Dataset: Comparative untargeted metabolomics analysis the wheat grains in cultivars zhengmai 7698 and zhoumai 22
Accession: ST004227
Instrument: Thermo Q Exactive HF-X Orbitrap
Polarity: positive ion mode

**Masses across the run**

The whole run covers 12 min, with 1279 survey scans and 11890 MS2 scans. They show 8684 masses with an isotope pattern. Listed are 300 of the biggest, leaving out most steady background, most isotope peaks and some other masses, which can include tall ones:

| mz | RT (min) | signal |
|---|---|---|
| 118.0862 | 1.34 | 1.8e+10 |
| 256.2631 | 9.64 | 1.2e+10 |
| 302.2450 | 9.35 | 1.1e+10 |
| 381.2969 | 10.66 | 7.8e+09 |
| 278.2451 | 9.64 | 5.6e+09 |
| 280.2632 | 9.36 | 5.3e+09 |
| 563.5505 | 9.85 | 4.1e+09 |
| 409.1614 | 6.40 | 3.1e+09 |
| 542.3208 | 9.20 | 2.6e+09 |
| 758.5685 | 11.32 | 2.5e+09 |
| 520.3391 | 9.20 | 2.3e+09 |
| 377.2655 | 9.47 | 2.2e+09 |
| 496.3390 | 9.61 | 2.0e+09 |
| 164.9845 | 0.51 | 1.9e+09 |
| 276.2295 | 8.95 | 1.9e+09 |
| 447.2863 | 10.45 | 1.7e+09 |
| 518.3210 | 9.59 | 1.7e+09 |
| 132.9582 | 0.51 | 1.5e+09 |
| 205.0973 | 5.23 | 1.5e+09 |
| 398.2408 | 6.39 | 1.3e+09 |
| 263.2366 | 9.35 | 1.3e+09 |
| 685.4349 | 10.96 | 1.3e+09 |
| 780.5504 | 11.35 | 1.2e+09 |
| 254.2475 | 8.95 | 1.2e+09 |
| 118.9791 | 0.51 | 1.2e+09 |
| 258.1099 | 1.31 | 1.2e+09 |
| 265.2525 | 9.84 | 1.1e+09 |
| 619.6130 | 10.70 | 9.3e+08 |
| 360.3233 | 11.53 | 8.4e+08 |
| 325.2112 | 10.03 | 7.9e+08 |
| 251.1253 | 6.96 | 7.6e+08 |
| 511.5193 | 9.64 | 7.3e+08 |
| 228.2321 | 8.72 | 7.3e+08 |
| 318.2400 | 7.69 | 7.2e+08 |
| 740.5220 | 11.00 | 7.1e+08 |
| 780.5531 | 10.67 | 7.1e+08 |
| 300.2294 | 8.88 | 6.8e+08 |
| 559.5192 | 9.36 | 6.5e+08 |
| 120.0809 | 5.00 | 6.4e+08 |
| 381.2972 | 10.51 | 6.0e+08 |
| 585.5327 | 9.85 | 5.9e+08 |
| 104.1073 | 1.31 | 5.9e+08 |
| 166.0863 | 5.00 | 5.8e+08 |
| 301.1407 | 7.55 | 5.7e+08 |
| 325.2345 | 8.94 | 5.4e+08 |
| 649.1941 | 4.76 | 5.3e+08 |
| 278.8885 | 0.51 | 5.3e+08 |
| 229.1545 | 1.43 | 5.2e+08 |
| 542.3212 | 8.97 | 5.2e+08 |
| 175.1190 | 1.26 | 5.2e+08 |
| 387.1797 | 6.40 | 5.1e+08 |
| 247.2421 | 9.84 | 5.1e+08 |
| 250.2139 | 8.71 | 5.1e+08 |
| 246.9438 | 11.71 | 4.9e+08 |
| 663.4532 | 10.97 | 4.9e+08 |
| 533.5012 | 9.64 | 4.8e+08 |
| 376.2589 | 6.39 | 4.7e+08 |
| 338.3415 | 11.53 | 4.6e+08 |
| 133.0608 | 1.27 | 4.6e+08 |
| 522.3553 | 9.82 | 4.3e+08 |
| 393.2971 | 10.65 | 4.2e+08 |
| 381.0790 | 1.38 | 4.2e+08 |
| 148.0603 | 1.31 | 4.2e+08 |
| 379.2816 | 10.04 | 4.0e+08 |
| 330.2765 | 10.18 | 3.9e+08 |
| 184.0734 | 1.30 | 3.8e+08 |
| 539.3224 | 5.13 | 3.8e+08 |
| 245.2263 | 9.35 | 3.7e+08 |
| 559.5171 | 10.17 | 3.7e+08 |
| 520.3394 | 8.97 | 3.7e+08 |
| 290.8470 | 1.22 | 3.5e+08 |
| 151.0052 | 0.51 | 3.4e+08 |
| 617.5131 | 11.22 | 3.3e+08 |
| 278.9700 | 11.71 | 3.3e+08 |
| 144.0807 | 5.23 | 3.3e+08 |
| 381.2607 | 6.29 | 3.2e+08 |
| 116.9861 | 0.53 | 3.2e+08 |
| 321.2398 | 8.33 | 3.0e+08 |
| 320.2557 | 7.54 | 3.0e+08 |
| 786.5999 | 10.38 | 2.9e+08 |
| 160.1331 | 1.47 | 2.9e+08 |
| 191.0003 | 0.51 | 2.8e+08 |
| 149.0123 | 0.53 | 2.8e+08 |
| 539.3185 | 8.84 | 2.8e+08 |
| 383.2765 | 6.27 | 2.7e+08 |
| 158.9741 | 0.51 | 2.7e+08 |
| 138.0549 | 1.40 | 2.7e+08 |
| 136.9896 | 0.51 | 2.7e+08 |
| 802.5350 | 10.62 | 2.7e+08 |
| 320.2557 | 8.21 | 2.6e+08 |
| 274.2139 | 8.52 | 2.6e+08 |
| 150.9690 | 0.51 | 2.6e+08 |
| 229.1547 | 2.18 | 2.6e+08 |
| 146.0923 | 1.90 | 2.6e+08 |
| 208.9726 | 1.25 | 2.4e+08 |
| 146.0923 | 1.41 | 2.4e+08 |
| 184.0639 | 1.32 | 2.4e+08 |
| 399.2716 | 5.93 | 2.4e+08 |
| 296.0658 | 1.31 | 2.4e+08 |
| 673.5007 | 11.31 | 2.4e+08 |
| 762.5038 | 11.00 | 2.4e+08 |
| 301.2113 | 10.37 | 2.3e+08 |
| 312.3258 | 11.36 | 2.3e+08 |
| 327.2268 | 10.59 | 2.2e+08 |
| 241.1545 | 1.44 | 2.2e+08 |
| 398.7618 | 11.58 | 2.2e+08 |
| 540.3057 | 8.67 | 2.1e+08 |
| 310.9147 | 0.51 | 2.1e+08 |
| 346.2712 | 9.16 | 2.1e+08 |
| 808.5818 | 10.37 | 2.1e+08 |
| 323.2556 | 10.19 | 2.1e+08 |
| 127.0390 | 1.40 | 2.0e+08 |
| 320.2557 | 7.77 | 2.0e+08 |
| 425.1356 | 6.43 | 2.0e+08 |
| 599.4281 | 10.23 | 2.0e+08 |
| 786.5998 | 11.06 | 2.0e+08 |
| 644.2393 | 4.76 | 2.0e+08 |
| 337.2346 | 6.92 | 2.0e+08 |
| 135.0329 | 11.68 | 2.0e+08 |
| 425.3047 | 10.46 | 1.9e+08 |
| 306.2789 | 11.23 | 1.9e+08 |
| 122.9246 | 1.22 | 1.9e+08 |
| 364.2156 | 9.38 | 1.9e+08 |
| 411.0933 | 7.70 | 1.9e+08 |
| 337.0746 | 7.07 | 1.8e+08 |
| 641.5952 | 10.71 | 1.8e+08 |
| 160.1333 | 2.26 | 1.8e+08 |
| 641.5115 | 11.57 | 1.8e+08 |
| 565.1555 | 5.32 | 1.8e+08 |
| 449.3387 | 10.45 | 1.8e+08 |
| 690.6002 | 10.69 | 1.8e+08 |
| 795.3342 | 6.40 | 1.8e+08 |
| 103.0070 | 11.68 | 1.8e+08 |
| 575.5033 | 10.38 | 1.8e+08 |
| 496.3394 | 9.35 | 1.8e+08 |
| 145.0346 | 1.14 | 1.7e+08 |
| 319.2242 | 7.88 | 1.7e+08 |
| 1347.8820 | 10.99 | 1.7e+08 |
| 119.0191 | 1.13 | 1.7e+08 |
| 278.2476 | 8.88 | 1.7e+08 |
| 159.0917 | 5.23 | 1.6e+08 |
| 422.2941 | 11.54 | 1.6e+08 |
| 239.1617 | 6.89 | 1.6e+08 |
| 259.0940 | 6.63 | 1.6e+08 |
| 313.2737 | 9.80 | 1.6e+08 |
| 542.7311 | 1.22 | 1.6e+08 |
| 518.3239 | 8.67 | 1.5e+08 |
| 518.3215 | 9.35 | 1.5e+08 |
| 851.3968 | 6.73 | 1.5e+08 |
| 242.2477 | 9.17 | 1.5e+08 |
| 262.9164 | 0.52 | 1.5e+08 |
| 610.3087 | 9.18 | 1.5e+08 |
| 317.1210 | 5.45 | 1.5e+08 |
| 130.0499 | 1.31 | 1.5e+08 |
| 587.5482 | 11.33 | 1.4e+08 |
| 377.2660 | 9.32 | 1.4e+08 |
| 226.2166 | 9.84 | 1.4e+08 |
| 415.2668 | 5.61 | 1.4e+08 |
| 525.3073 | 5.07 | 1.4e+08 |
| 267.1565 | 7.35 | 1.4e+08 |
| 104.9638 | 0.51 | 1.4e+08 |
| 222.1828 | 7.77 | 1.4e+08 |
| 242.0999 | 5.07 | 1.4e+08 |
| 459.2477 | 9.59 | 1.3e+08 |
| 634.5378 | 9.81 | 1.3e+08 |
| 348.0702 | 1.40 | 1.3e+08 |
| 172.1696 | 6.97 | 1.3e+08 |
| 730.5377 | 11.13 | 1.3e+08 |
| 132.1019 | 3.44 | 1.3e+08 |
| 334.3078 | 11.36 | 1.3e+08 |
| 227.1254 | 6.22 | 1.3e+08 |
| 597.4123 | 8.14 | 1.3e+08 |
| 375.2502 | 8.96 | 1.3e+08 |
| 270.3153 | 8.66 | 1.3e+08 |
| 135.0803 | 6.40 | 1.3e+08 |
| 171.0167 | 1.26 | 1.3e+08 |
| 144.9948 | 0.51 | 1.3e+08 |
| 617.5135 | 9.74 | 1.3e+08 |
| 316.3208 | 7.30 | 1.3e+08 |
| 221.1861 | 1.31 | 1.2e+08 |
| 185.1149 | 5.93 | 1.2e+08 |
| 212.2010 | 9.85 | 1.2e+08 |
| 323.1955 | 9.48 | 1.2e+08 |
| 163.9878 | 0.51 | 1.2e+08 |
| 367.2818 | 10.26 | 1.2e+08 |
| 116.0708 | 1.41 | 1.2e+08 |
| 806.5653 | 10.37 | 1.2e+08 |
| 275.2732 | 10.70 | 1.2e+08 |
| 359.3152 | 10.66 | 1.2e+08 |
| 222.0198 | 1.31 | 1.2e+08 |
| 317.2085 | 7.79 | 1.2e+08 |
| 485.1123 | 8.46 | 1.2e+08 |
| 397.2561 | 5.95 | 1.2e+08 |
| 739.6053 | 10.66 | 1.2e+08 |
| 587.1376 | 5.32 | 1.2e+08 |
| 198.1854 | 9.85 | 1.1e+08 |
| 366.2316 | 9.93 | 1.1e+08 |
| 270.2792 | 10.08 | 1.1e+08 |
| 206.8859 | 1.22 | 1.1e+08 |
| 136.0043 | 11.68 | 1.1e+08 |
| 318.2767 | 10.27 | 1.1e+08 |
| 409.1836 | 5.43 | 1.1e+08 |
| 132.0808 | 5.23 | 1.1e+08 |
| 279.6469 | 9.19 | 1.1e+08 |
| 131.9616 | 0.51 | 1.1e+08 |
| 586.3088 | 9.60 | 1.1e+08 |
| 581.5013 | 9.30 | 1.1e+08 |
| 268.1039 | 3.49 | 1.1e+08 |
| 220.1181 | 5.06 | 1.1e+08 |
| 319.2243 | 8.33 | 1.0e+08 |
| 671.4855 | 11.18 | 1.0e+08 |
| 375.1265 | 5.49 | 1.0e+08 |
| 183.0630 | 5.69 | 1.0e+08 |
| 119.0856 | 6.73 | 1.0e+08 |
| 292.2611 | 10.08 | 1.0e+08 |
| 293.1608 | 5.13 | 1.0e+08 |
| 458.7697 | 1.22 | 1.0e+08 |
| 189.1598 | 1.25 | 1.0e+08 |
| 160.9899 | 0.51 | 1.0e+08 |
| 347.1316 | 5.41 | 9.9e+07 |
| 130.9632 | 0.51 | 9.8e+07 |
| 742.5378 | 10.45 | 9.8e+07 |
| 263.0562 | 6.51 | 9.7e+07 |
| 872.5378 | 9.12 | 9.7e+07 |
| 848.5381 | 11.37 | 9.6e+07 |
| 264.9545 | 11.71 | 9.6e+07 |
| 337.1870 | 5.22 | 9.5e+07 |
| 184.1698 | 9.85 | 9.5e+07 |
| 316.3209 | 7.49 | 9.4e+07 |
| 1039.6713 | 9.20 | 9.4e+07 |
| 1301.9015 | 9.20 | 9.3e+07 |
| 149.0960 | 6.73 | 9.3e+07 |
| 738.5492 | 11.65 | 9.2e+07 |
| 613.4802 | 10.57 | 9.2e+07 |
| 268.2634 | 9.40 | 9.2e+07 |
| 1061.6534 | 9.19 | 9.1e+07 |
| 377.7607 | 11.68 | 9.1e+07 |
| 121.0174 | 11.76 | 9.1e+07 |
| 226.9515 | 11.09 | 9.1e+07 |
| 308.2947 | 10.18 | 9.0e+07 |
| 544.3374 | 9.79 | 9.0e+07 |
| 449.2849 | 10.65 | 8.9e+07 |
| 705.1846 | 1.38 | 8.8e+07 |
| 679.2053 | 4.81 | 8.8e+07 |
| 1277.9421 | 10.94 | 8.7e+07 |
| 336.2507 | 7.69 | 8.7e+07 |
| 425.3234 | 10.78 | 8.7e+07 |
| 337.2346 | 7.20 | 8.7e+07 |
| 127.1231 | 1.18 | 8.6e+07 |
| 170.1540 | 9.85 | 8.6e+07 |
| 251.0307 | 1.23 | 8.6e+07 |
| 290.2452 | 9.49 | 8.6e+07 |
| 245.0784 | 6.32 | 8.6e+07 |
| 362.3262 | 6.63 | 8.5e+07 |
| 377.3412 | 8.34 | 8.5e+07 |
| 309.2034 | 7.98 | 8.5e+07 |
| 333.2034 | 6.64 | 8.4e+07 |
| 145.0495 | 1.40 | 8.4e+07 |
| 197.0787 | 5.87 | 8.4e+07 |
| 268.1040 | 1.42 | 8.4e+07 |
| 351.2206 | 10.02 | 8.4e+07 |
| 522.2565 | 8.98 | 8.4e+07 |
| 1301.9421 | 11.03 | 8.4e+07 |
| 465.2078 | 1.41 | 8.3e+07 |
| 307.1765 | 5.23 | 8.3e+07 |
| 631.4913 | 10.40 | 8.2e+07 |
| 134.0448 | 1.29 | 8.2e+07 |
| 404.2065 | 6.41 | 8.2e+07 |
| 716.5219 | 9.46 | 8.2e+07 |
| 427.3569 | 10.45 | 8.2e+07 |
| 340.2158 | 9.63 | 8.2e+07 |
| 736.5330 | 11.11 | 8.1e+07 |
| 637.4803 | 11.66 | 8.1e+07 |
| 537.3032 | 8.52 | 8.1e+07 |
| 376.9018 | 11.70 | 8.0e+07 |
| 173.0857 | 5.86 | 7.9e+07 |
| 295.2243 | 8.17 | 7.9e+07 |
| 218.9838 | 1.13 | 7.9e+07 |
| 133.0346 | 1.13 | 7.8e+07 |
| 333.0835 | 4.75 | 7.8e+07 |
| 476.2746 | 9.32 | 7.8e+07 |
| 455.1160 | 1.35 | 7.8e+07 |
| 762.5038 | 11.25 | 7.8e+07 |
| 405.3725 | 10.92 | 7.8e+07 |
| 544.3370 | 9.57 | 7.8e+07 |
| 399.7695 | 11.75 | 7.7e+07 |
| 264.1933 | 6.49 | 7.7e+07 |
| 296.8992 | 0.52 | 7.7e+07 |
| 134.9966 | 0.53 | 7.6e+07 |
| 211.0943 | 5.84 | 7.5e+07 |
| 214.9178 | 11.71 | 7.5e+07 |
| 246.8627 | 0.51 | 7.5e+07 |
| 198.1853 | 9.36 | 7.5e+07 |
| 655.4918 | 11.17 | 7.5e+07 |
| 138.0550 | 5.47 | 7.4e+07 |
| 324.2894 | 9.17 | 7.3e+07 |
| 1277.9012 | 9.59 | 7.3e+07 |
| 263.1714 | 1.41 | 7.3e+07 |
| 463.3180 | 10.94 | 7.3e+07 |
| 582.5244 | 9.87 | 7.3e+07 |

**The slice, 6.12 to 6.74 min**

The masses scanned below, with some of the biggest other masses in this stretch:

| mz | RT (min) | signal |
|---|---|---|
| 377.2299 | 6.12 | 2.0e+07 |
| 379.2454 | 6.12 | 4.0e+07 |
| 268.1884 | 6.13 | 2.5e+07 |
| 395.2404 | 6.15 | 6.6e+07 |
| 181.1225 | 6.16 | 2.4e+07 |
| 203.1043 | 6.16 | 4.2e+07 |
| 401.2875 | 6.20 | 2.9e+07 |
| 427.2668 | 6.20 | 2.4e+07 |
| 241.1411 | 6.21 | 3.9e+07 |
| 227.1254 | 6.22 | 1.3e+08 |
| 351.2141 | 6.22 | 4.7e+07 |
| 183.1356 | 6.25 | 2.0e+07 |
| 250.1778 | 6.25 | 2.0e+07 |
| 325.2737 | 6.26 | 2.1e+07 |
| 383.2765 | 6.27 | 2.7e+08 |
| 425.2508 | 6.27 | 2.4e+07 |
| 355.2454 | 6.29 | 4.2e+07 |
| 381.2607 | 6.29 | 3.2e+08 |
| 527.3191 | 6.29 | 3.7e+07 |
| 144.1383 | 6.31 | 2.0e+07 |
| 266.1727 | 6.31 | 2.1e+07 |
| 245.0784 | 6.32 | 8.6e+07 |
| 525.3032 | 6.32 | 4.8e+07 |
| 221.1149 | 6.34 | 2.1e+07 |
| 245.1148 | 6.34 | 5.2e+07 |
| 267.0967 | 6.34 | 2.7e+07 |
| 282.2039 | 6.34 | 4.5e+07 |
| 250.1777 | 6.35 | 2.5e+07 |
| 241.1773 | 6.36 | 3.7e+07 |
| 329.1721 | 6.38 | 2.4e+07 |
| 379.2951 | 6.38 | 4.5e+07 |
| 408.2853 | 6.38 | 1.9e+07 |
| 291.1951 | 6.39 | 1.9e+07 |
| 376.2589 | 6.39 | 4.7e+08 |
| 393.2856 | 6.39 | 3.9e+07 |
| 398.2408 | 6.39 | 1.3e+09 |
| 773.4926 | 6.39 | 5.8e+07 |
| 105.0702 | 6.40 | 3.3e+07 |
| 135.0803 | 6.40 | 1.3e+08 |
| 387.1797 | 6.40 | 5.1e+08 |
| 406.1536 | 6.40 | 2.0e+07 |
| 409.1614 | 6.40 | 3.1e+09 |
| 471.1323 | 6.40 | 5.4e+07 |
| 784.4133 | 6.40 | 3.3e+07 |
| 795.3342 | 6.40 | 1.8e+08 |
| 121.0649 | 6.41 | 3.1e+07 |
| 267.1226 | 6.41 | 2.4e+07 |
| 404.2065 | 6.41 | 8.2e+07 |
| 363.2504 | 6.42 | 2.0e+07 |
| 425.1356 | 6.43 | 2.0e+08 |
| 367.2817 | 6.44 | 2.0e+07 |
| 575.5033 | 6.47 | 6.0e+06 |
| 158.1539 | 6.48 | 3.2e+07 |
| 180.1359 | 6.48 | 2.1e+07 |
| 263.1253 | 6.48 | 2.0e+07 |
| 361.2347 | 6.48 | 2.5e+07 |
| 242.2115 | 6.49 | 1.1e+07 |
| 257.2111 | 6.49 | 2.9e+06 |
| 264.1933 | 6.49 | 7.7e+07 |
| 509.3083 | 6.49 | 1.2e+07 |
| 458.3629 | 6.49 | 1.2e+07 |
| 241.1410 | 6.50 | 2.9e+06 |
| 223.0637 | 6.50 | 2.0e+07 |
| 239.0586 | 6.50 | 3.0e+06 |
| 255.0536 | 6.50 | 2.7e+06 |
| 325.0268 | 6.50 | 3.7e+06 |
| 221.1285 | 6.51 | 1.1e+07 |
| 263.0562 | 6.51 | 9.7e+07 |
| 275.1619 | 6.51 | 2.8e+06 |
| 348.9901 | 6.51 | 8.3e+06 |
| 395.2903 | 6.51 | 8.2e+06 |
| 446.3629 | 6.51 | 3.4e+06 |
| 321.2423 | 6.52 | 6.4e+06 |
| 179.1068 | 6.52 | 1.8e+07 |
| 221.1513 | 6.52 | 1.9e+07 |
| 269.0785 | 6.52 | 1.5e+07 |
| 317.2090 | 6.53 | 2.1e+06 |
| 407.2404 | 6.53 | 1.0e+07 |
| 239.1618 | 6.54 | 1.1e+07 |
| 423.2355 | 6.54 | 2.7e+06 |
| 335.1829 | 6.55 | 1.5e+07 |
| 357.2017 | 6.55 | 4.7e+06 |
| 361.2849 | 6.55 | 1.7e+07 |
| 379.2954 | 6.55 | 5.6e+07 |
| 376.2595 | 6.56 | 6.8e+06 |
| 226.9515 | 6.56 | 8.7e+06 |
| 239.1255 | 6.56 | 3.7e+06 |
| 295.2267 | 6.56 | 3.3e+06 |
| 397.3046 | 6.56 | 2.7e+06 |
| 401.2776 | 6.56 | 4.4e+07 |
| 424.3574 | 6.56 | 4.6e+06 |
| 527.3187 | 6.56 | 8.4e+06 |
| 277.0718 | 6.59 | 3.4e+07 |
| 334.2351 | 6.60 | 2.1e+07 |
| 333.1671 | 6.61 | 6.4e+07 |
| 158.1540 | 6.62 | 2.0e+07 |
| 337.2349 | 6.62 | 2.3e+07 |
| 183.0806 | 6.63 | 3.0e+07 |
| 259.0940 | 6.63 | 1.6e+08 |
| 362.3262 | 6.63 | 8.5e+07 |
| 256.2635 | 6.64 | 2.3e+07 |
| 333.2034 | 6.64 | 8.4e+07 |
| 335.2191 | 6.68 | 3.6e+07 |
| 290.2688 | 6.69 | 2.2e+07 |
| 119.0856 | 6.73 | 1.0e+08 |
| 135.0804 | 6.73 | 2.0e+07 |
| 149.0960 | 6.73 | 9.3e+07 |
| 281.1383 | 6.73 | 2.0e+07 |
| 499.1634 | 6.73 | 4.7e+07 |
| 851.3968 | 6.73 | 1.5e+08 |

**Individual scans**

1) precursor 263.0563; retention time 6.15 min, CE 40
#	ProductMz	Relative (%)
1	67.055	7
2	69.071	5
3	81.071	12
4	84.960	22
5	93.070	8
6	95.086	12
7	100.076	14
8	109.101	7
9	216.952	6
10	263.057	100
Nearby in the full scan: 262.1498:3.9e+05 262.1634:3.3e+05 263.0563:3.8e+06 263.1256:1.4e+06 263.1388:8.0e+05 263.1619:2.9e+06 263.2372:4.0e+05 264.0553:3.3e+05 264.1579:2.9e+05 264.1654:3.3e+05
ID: Small ions: 100.076 C5H10NO+, 93.070 C7H9+, 67.055 C5H7+. The spectrum may be mixed.

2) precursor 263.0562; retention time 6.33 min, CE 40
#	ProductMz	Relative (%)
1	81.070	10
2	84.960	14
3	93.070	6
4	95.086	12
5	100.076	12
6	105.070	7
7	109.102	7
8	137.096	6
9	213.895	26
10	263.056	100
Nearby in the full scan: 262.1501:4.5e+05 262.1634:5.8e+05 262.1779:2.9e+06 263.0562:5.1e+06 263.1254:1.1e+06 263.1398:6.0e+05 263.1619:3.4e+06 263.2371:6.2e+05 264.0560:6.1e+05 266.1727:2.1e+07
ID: Small ions: 105.070 C8H9+, 100.076 C5H10NO+, 93.070 C7H9+. The spectrum may be mixed.

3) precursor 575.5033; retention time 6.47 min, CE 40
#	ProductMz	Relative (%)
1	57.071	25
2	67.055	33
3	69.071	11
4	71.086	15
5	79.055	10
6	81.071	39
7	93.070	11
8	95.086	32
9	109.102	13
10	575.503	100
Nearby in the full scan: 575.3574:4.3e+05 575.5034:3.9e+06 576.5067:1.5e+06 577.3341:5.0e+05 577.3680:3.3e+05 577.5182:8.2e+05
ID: Ion C37H67O4+, likely [M+H-H2O]+ of C37H68O5; structure open. Estimated probability 0.94.
Annotated peaks:
575.503 = precursor
109.102 = C8H13+
95.086 = C7H11+
93.070 = C7H9+
81.071 = C6H9+
79.055 = C6H7+
71.086 = C5H11+
69.071 = C5H9+
67.055 = C5H7+
57.071 = C4H9+

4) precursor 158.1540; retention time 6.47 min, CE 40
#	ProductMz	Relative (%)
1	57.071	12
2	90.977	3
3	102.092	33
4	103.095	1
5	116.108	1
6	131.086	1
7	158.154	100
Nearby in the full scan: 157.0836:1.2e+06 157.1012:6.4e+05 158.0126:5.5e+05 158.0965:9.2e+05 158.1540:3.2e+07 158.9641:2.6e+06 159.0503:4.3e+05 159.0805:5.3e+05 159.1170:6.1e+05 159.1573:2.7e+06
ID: Ion C9H20NO+, likely [M+H]+ of C9H19NO; structure open. Estimated probability 0.98.
Annotated peaks:
158.154 = precursor
102.092 = C5H12NO+ (C4H8 lost)
57.071 = C4H9+

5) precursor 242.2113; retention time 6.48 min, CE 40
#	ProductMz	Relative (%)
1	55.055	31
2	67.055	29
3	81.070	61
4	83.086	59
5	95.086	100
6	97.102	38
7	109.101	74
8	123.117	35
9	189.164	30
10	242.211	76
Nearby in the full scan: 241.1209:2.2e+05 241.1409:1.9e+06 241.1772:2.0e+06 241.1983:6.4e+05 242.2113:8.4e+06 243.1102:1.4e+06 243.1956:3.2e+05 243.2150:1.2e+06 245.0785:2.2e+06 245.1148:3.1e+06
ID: The ion is C14H28NO2+. Estimated probability 1.00.
Annotated peaks:
242.211 = precursor
189.164 = C14H21+ (2 H2O + NH3 lost)
123.117 = C9H15+
109.101 = C8H13+
97.102 = C7H13+
95.086 = C7H11+
83.086 = C6H11+
81.070 = C6H9+
67.055 = C5H7+
55.055 = C4H7+

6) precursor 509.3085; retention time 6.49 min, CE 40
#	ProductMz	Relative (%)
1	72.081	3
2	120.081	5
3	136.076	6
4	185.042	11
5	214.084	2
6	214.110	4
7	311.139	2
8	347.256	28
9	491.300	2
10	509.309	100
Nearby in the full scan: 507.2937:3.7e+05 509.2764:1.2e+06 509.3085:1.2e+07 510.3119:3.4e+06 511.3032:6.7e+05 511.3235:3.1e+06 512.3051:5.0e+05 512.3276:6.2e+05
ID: Losses from the precursor: C6H10O5 to 347.256. Small ions: 120.081 C8H10N+, 72.081 C4H10N+.

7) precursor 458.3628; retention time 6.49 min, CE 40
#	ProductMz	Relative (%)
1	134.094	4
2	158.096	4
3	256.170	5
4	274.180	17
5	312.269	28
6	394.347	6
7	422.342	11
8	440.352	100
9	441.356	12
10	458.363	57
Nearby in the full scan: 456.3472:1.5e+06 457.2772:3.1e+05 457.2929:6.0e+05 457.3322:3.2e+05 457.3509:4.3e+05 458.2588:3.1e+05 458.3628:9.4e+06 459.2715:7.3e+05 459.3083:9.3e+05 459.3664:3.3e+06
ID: The ion is C29H48NO3+. Estimated probability 0.99.
Annotated peaks:
458.363 = precursor
440.352 = C29H46NO2+ (H2O lost)
422.342 = C29H44NO+ (2 H2O lost)
394.347 = C28H44N+ (CH2O2 + H2O lost)
312.269 = C22H34N+
274.180 = C17H24NO2+
256.170 = C17H22NO+
158.096 = C11H12N+

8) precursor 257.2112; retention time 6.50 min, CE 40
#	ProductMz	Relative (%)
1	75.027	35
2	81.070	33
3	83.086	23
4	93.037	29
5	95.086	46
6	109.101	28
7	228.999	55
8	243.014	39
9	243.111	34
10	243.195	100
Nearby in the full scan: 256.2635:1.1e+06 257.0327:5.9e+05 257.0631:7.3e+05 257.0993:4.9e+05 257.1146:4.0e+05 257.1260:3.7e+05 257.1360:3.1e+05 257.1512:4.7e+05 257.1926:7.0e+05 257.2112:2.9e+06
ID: Ion C15H29O3+, likely [M+H]+ of C15H28O3; structure open. Estimated probability 0.85. The spectrum may be mixed.
Annotated peaks:
243.195 = C14H27O3+ (CH2 lost)
109.101 = C8H13+
95.086 = C7H11+
83.086 = C6H11+
81.070 = C6H9+

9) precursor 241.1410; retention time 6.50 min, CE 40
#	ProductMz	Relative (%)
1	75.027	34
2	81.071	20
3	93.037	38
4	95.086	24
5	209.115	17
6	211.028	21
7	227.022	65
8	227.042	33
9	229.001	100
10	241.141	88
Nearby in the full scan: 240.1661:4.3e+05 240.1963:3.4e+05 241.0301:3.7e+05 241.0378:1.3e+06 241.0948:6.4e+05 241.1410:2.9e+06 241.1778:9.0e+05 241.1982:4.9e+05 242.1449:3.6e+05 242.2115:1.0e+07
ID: Ion C11H22NaO4+, likely [M+Na]+ of C11H22O4; structure open. The spectrum may be mixed.

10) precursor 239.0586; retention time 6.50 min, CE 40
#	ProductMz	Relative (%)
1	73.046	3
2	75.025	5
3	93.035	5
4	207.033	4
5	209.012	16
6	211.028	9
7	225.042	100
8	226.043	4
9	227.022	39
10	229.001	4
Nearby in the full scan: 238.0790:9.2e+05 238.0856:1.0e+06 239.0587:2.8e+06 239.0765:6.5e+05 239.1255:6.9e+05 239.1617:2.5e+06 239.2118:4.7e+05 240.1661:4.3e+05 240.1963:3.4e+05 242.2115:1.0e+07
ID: Reads as siloxane background ion. Estimated probability 0.95. The spectrum may be mixed.

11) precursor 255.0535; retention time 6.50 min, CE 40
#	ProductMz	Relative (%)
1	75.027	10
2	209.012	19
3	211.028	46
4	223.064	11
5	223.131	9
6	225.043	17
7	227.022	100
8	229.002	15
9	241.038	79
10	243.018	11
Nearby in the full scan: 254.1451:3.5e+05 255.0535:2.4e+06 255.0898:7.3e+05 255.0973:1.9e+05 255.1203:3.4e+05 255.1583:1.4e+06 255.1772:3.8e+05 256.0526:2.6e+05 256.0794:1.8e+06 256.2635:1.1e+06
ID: Losses from the precursor: C2H4 to 227.022. Formula candidates: C8H15O7S+ 0.78. Assuming C8H15O7S+: peaks explained: 241.038 C7H13O7S+, 227.022 C6H11O7S+, 225.043 C7H13O6S+, 211.028 C6H11O6S+, 209.012 C6H9O6S+, 75.027 C3H7S+. The spectrum may be mixed.

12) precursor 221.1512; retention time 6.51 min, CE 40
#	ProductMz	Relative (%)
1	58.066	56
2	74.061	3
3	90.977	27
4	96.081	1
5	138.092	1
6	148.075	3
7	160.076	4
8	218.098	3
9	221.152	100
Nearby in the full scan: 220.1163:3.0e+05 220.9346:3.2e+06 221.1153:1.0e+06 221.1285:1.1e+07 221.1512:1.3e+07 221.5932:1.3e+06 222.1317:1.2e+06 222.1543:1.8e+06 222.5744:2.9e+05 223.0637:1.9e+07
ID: Small ions: 74.061 C3H8NO+, 58.066 C3H8N+. The spectrum may be mixed.

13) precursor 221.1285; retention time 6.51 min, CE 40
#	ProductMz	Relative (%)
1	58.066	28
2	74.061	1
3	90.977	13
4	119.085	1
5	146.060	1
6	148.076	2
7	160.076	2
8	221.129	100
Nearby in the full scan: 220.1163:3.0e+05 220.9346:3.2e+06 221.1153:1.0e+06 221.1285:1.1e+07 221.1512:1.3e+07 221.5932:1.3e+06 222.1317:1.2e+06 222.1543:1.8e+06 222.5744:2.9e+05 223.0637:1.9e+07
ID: [M+H]+ of C12H16N2O2; best candidate, uncertain: O=c1cccc2n1CC1CC2CN(CO)C1. Estimated probability 0.52. The spectrum may be mixed.
Annotated peaks:
221.129 = precursor
160.076 = C10H10NO+ (C2H7NO lost)
148.076 = C9H10NO+ (C3H7NO lost)
74.061 = C3H8NO+
58.066 = C3H8N+
Candidates for C12H16N2O2 [M+H]+, with the chance of each:
O=c1cccc2n1CC1CC2CN(CO)C1, p=52%
CN1CC2CC(C1)C(O)n1c2cccc1=O, p=6%
not listed, p=42%

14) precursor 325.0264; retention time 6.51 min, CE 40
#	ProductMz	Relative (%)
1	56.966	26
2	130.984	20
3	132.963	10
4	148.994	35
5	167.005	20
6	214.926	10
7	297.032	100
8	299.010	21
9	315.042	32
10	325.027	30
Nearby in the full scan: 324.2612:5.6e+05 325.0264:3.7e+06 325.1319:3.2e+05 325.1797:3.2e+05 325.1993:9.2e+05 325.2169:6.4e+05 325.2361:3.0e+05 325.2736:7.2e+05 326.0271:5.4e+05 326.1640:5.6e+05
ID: Probably not a sample metabolite as such: calcium adduct ion, CaC9H17O8S+. Estimated probability 0.63. The spectrum may be mixed.

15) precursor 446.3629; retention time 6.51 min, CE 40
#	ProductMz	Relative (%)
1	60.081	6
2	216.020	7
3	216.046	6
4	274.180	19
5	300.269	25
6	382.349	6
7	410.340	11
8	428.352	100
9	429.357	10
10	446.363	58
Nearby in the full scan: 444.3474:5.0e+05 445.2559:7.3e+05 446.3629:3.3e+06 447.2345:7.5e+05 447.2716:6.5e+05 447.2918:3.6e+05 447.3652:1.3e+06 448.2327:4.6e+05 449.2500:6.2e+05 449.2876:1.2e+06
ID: The ion is C28H48NO3+. Estimated probability 1.00.
Annotated peaks:
446.363 = precursor
428.352 = C28H46NO2+ (H2O lost)
382.349 = C27H44N+ (CH2O2 + H2O lost)
300.269 = C21H34N+
274.180 = C17H24NO2+
60.081 = C3H10N+

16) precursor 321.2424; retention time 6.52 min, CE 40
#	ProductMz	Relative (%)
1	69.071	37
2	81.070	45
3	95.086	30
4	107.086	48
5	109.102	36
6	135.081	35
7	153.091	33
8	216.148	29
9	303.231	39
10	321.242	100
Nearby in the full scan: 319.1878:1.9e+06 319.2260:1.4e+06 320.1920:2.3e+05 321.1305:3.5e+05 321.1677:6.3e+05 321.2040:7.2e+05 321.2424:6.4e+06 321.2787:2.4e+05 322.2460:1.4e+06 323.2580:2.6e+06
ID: The ion is C20H33O3+. Estimated probability 1.00.
Annotated peaks:
321.242 = precursor
153.091 = C9H13O2+
135.081 = C9H11O+
109.102 = C8H13+
107.086 = C8H11+
95.086 = C7H11+
81.070 = C6H9+
69.071 = C5H9+

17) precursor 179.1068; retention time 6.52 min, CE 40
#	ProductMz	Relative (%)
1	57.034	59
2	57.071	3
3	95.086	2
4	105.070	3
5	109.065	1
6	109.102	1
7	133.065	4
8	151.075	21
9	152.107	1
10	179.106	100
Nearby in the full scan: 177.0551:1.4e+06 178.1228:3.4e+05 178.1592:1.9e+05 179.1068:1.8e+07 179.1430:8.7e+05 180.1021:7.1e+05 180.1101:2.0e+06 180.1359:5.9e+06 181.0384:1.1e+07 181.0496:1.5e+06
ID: Ion C11H15O2+, likely [M+H]+ of C11H14O2; structure open. Estimated probability 0.99.
Annotated peaks:
179.106 = precursor
151.075 = C9H11O2+ (C2H4 lost)
133.065 = C9H9O+ (C2H6O lost)
105.070 = C8H9+ (C3H6O2 lost)
57.071 = C4H9+
57.034 = C3H5O+

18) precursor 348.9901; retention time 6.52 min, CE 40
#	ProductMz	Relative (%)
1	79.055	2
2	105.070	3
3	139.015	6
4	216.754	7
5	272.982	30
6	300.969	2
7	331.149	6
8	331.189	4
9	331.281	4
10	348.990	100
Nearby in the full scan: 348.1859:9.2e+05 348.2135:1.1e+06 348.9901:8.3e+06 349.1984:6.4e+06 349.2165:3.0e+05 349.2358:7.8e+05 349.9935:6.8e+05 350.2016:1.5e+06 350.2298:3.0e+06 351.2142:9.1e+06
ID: [M+Na]+ of C9H18Cl3O4P; probably Tris(1-chloro-2-propyl)phosphate, CC(CCl)OP(=O)(OC(C)CCl)OC(C)CCl or a near isomer. Estimated probability 0.76. Class: Organic phosphoric acids and derivatives.
Annotated peaks:
348.990 = precursor
105.070 = C8H9+
79.055 = C6H7+
Candidates for C9H18Cl3O4P [M+Na]+, with the chance of each:
Tris(1-chloro-2-propyl)phosphate, CC(CCl)OP(=O)(OC(C)CCl)OC(C)CCl, p=13%
Tris(3-chloropropyl) phosphate, O=P(OCCCCl)(OCCCCl)OCCCCl, p=9%
not listed, p=78%

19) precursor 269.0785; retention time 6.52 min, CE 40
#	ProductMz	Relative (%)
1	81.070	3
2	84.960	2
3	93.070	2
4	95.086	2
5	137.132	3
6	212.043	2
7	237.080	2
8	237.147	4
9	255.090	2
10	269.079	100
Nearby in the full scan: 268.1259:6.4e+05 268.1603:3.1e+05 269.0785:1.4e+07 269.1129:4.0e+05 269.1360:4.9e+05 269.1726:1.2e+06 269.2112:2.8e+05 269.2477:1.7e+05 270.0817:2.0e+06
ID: Small ions: 95.086 C7H11+, 93.070 C7H9+, 81.070 C6H9+.

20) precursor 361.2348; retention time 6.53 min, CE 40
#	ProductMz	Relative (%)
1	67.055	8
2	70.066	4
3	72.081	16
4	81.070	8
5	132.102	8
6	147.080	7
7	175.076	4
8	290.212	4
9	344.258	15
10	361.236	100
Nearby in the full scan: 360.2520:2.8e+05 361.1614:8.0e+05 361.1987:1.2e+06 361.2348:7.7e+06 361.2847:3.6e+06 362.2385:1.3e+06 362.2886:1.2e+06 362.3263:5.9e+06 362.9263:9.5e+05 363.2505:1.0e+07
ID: Small ions: 81.070 C6H9+, 72.081 C4H10N+, 70.066 C4H8N+, 67.055 C5H7+.

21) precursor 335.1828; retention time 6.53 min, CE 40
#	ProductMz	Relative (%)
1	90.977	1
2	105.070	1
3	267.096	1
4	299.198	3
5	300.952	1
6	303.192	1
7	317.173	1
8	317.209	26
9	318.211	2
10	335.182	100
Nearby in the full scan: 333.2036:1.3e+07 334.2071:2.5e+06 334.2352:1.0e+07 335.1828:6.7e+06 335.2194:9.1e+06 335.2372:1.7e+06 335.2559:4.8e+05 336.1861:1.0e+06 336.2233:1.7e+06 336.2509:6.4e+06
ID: Tentative composition C17H28NaO5+. Possibly formed in the source. The spectrum may be mixed.

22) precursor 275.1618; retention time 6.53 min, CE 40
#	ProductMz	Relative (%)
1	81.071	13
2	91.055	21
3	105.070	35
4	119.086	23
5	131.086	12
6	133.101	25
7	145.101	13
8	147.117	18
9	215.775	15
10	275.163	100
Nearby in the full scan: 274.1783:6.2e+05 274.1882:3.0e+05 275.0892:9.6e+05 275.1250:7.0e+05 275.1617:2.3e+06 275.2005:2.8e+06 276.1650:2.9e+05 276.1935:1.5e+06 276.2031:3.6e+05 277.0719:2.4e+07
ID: Tentative composition C15H24NaO3+. A better scan would help confirm this. Estimated probability 0.76. The spectrum may be mixed.
Annotated peaks:
275.163 = precursor
147.117 = C11H15+
145.101 = C11H13+
133.101 = C10H13+
131.086 = C10H11+
119.086 = C9H11+
105.070 = C8H9+
91.055 = C7H7+
81.071 = C6H9+

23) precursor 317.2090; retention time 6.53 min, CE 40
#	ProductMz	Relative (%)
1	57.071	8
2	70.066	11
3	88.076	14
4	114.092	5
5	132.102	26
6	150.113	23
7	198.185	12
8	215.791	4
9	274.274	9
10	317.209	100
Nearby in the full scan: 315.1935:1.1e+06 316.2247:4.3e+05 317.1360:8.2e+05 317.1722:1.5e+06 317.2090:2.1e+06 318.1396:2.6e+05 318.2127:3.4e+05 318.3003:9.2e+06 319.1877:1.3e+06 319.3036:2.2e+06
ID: Small ions: 150.113 C6H16NO3+, 114.092 C6H12NO+, 88.076 C4H10NO+, 70.066 C4H8N+, 57.071 C4H9+. The spectrum may be mixed.

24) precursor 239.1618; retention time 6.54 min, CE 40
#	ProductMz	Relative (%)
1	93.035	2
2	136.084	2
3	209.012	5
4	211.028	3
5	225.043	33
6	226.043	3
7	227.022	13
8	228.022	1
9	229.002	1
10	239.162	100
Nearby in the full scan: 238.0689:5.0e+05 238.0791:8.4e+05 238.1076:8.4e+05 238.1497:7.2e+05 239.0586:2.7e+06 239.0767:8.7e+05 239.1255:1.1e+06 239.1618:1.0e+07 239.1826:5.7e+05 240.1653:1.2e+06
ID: Reads as siloxane background ion. Estimated probability 0.95.

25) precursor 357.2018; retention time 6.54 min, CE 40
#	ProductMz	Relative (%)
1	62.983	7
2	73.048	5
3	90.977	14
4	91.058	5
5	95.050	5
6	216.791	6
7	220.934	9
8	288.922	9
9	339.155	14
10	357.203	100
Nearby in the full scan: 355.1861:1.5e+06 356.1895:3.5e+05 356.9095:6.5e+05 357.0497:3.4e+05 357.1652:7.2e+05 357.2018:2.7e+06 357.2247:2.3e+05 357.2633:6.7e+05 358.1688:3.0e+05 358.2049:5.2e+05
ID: Tentative composition C17H29N2O6+. This spectrum alone may not be enough to confirm it.

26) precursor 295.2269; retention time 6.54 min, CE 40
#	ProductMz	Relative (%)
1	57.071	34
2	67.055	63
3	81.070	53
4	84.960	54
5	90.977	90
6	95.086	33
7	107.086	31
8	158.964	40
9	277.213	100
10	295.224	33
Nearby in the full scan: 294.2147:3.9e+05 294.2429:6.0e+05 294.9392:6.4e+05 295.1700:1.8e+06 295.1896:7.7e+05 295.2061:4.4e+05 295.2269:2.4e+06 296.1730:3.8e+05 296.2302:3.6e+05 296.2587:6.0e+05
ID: The ion is C18H31O3+. Estimated probability 1.00. The spectrum may be mixed.
Annotated peaks:
107.086 = C8H11+
95.086 = C7H11+
81.070 = C6H9+
67.055 = C5H7+
57.071 = C4H9+

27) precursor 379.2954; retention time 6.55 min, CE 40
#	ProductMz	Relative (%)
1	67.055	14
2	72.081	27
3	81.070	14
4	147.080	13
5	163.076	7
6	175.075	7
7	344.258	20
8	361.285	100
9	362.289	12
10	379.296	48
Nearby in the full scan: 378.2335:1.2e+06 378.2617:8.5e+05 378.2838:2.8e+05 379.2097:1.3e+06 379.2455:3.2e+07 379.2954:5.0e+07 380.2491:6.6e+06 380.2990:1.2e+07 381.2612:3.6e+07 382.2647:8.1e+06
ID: Ion C22H39N2O3+, likely [M+H]+ of C22H38N2O3; structure open. Estimated probability 0.73.
Annotated peaks:
379.296 = precursor
361.285 = C22H37N2O2+ (H2O lost)
344.258 = C22H34NO2+ (H2O + NH3 lost)
175.075 = C11H11O2+
163.076 = C10H11O2+
147.080 = C10H11O+
81.070 = C6H9+
72.081 = C4H10N+
67.055 = C5H7+

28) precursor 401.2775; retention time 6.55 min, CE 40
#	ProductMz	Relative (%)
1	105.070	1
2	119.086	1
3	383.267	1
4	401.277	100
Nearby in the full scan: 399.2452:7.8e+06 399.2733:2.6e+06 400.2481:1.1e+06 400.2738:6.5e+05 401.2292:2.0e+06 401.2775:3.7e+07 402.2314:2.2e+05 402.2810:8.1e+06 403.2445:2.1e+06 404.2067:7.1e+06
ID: Appears at about the same time as scan 27, and the two masses fit one molecule, C22H38N2O3, as [M+H]+ there and [M+Na]+ here. So this ion is probably C22H38N2NaO3+.
Annotated peaks:
401.277 = precursor
383.267 = C22H36N2NaO2+ (H2O lost)
119.086 = C9H11+
105.070 = C8H9+
Candidates for C22H38N2O3 [M+Na]+, with the chance of each:
CC(=O)NC1CCC2(C)CCC(C(C)C(=O)N3CCCCC3)C(O)C2C1C, p=13%
CC(=O)NC1CCC2(C)CCC(C(C)C(=O)NC3CCCC3)C(O)C2C1C, p=12%
CNC1(C)CCC(C2(C)CCC(C(C)(C)NC=O)O2)C2(O)C=C(C)CCC12, p=8%
CCC(=O)NC1CCC2(C)CCC(C(C)C(=O)N3CCCC3)C(O)C2C1C (in silico), p=3%
not listed, p=64%

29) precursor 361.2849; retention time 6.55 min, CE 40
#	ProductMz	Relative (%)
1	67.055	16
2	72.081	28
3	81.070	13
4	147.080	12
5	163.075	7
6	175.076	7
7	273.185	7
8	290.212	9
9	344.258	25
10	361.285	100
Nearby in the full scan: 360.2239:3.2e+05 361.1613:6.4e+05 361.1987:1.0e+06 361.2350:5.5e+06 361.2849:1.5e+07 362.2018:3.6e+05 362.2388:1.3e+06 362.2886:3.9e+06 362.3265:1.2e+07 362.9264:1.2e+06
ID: Comes out with scan 27, and the two masses fit one molecule, C22H38N2O3, as [M+H]+ there and [M+H-H2O]+ here. So this ion is probably C22H37N2O2+.
Annotated peaks:
361.285 = precursor
344.258 = C22H34NO2+ (NH3 lost)
290.212 = C18H28NO2+ (C4H9N lost)
273.185 = C18H25O2+ (C4H12N2 lost)
175.076 = C11H11O2+
163.075 = C10H11O2+
147.080 = C10H11O+
81.070 = C6H9+
72.081 = C4H10N+
67.055 = C5H7+

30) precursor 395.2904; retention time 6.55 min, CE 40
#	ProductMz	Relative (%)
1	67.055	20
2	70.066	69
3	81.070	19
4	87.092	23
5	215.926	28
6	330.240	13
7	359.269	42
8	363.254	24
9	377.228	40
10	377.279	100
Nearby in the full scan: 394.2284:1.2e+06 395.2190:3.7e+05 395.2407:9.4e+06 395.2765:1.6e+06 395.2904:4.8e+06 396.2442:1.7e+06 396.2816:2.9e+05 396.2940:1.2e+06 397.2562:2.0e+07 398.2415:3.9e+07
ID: Ion C22H39N2O4+, likely [M+H]+ of C22H38N2O4; structure open. The spectrum may be mixed.

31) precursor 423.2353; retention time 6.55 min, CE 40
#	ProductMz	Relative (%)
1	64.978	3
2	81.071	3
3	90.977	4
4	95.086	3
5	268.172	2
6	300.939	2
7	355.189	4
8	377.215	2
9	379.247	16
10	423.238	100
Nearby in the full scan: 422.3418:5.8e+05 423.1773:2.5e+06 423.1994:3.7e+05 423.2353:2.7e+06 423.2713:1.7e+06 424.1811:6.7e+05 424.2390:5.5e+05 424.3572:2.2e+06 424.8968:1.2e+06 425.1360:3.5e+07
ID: Tentative composition C21H36NaO7+. This spectrum alone may not be enough to confirm it. Estimated probability 0.60. The spectrum may be mixed.
Annotated peaks:
423.238 = precursor
379.247 = C20H36NaO5+ (CO2 lost)
95.086 = C7H11+
81.071 = C6H9+

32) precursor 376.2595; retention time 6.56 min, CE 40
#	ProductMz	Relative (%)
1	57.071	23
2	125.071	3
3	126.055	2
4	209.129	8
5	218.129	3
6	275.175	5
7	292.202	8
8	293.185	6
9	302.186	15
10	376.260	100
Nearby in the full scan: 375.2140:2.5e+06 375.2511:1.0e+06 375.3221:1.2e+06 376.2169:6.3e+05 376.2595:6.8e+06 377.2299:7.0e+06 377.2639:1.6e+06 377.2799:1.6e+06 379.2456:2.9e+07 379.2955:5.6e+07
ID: The ion is C21H34N3O3+. Estimated probability 0.97.
Annotated peaks:
376.260 = precursor
302.186 = C17H24N3O2+ (C4H10O lost)
292.202 = C16H26N3O2+ (C5H8O lost)
275.175 = C16H23N2O2+
218.129 = C12H16N3O+
209.129 = C11H17N2O2+
126.055 = C6H8NO2+
125.071 = C6H9N2O+
57.071 = C4H9+

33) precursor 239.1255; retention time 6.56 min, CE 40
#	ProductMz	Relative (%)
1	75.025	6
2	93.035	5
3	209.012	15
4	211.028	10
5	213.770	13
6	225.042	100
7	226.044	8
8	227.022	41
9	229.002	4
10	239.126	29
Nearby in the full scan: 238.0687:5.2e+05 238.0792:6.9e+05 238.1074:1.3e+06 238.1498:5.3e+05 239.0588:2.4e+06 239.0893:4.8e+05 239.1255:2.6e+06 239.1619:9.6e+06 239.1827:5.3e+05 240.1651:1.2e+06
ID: Reads as siloxane background ion. Estimated probability 0.95. The spectrum may be mixed.

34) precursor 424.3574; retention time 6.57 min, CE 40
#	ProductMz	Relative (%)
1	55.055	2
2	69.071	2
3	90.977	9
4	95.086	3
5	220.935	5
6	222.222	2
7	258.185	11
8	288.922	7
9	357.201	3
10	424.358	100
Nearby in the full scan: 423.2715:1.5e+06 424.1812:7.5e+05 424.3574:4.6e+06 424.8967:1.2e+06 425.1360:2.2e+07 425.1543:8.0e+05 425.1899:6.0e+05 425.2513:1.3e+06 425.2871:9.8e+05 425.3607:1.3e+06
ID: Tentative composition C29H46NO+. Another ion of the same compound would help confirm this. Estimated probability 0.84.
Annotated peaks:
424.358 = precursor
258.185 = C17H24NO+
222.222 = C15H28N+
95.086 = C7H11+
69.071 = C5H9+
55.055 = C4H7+

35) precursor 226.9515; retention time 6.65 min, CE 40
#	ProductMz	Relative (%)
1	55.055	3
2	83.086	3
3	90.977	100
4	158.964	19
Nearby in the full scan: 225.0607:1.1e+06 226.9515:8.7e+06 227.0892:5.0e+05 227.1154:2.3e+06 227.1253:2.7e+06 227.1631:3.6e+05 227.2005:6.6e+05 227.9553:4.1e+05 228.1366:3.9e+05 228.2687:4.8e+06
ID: Reads as salt cluster ion. Estimated probability 0.97.

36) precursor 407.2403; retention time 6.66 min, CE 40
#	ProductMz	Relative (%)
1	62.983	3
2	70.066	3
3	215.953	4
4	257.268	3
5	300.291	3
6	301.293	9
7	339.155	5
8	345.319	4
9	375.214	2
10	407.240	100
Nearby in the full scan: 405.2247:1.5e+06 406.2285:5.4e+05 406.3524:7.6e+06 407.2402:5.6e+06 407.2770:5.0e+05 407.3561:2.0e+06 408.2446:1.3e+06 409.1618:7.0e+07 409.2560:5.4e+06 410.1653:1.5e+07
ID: Small ions: 70.066 C4H8N+.

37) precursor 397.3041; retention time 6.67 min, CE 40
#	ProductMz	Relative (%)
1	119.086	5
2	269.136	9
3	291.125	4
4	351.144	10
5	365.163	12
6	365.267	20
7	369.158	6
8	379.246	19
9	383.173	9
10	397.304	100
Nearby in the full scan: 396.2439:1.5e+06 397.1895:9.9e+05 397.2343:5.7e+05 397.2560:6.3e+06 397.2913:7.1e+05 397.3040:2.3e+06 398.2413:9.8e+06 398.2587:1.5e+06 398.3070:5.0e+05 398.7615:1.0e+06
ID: Tentative composition C22H41N2O4+. A better scan would help confirm this. The spectrum may be mixed.

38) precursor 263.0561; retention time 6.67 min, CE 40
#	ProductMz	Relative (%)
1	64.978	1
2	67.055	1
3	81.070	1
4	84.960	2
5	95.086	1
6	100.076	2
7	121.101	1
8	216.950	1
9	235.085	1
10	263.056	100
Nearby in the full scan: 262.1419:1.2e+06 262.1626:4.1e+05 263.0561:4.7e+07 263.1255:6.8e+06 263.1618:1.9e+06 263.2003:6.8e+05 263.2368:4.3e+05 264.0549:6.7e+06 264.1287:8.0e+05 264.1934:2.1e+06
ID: Small ions: 100.076 C5H10NO+, 67.055 C5H7+.

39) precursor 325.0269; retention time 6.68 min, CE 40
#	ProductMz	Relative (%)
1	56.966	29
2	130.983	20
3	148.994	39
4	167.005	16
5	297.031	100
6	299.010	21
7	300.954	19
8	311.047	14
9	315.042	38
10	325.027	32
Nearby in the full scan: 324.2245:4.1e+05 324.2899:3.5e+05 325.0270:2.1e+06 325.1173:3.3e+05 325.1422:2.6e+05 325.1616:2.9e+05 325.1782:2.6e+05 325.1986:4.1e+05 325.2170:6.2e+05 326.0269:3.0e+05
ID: Probably not a sample metabolite as such: calcium adduct ion, CaC9H17O8S+. Estimated probability 0.63. The spectrum may be mixed.

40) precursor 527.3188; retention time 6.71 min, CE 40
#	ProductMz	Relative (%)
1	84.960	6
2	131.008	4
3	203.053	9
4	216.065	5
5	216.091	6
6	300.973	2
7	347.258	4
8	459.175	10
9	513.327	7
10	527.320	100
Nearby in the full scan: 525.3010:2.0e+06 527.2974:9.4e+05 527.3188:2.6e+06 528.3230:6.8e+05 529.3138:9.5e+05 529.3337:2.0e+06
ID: The ion is C26H48NaO9+. A better scan would help confirm this.

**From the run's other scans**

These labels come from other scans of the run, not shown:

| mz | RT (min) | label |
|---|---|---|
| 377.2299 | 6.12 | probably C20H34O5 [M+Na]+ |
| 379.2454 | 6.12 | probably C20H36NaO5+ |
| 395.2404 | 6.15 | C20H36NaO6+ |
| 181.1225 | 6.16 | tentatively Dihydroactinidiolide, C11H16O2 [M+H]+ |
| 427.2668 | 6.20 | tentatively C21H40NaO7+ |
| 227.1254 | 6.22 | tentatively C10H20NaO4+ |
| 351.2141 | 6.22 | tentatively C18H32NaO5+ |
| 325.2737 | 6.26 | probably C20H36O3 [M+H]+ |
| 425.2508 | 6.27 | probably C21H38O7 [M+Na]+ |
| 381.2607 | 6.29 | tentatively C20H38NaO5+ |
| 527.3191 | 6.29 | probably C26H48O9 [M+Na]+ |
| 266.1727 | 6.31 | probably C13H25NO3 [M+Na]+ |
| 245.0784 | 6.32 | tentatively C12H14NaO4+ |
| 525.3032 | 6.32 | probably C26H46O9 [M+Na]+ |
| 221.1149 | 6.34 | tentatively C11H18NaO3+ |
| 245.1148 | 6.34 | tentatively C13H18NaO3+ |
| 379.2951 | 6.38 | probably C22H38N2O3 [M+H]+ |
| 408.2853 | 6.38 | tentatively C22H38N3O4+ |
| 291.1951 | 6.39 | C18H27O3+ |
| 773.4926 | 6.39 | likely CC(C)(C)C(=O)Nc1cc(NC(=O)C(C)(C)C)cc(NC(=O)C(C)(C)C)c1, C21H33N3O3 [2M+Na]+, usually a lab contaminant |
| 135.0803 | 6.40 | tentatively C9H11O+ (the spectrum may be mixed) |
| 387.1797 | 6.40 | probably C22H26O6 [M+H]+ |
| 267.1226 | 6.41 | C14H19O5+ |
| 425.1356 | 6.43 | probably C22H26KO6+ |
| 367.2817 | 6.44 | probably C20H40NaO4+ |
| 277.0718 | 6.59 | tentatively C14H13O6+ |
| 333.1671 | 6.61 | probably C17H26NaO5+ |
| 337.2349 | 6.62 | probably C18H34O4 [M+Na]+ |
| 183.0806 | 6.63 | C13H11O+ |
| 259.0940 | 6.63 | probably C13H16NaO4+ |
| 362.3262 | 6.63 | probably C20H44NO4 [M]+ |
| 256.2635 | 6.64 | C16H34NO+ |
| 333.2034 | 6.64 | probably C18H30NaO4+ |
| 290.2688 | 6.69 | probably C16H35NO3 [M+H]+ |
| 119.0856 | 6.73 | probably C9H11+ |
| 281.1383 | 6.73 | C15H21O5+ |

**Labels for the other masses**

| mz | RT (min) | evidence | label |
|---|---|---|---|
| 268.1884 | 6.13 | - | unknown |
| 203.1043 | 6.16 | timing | probably [M+Na]+ of the molecule that gives 181.1225 (tentatively Dihydroactinidiolide) |
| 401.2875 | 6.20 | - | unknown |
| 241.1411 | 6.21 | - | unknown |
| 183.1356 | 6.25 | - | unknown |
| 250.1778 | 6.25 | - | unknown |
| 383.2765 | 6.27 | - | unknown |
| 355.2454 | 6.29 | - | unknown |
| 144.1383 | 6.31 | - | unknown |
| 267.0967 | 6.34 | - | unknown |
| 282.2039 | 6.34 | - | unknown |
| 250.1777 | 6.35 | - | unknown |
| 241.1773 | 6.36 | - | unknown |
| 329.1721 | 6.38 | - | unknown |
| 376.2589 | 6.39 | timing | probably [M+H]+ of the molecule that gives 773.4926 (C21H33N3O3), usually a lab contaminant |
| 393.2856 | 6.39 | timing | probably [M+NH4]+ of the molecule that gives 773.4926 (C21H33N3O3), usually a lab contaminant |
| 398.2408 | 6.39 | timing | probably [M+Na]+ of the molecule that gives 773.4926 (C21H33N3O3), usually a lab contaminant |
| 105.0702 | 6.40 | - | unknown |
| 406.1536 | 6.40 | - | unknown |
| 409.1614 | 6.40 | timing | probably [M+Na]+ of the molecule that gives 387.1797 (C22H26O6) |
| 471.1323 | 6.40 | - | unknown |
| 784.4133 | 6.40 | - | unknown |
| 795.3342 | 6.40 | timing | probably [2M+Na]+ of the molecule that gives 387.1797 (C22H26O6) |
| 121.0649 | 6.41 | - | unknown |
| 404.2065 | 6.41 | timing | probably [M+NH4]+ of the molecule that gives 387.1797 (C22H26O6) |
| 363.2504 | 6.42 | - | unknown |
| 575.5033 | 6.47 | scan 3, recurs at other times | probably C37H68O5 [M+H-H2O]+ (perhaps background, or a peak's tail) |
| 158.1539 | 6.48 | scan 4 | probably C9H19NO [M+H]+ |
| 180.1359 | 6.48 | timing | probably [M+Na]+ of the molecule that gives 158.1539 (C9H19NO) |
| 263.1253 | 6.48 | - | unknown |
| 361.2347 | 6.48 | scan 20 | unknown |
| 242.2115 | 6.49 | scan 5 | C14H28NO2+ |
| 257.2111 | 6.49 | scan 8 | probably C15H28O3 [M+H]+ (the spectrum may be mixed) |
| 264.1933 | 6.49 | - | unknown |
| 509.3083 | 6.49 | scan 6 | unknown |
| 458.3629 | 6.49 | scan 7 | C29H48NO3+ |
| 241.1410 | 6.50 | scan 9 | probably C11H22O4 [M+Na]+ (the spectrum may be mixed) |
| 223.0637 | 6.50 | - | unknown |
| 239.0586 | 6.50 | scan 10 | probably a siloxane background ion |
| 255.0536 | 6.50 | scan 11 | unknown |
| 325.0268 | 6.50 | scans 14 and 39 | probably a calcium adduct ion |
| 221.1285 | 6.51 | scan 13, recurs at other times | tentatively O=c1cccc2n1CC1CC2CN(CO)C1, C12H16N2O2 [M+H]+ (the spectrum may be mixed) (perhaps background, or a peak's tail) |
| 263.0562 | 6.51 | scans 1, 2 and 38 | unknown |
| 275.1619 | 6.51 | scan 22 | tentatively C15H24NaO3+ (the spectrum may be mixed) |
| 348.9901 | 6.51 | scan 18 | likely Tris(1-chloro-2-propyl)phosphate or an isomer, C9H18Cl3O4P [M+Na]+, usually a lab contaminant |
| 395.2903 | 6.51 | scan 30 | probably C22H38N2O4 [M+H]+ (the spectrum may be mixed) |
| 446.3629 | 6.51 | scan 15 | C28H48NO3+ |
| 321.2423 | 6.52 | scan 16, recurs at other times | C20H33O3+ (perhaps background, or a peak's tail) |
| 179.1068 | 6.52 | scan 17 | probably C11H14O2 [M+H]+ |
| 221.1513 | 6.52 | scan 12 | unknown |
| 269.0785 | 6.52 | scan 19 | unknown |
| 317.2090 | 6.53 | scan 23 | unknown |
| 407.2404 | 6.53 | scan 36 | unknown |
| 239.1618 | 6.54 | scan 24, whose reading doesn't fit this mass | unknown |
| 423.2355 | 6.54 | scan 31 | tentatively C21H36NaO7+ (the spectrum may be mixed) |
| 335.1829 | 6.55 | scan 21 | tentatively C17H28NaO5+ (the spectrum may be mixed) |
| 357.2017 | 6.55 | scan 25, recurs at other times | tentatively C17H29N2O6+ (perhaps background, or a peak's tail) |
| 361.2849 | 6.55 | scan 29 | tentatively C22H37N2O2+ |
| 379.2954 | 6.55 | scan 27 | probably C22H38N2O3 [M+H]+ |
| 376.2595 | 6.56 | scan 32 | C21H34N3O3+ |
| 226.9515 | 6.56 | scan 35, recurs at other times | probably a salt cluster ion (perhaps background, or a peak's tail) |
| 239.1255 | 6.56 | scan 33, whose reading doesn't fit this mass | unknown |
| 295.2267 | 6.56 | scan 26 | C18H31O3+ (the spectrum may be mixed) |
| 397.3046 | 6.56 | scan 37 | tentatively C22H41N2O4+ (the spectrum may be mixed) |
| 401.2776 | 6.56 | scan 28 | probably C22H38N2O3 [M+Na]+ |
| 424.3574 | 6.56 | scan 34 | tentatively C29H46NO+ |
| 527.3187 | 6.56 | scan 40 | probably C26H48NaO9+ |
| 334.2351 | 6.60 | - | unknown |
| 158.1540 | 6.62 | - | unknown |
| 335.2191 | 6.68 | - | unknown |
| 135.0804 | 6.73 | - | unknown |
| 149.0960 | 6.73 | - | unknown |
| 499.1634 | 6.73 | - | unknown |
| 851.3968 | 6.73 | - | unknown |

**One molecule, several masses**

- At 6.16 min, 2 masses probably come from one molecule, tentatively Dihydroactinidiolide (C11H16O2): 181.1225 [M+H]+ and 203.1043 [M+Na]+.
- At 6.39 min, 4 masses probably come from one molecule, likely CC(C)(C)C(=O)Nc1cc(NC(=O)C(C)(C)C)cc(NC(=O)C(C)(C)C)c1 (C21H33N3O3), usually a lab contaminant: 773.4926 [2M+Na]+, 376.2589 [M+H]+, 398.2408 [M+Na]+ and 393.2856 [M+NH4]+.
- At 6.40 min, 4 masses probably come from one molecule, C22H26O6: 387.1797 [M+H]+, 409.1614 [M+Na]+, 404.2065 [M+NH4]+ and 795.3342 [2M+Na]+.
- At 6.48 min, 2 masses probably come from one molecule, C9H19NO: 158.1539 [M+H]+ and 180.1359 [M+Na]+.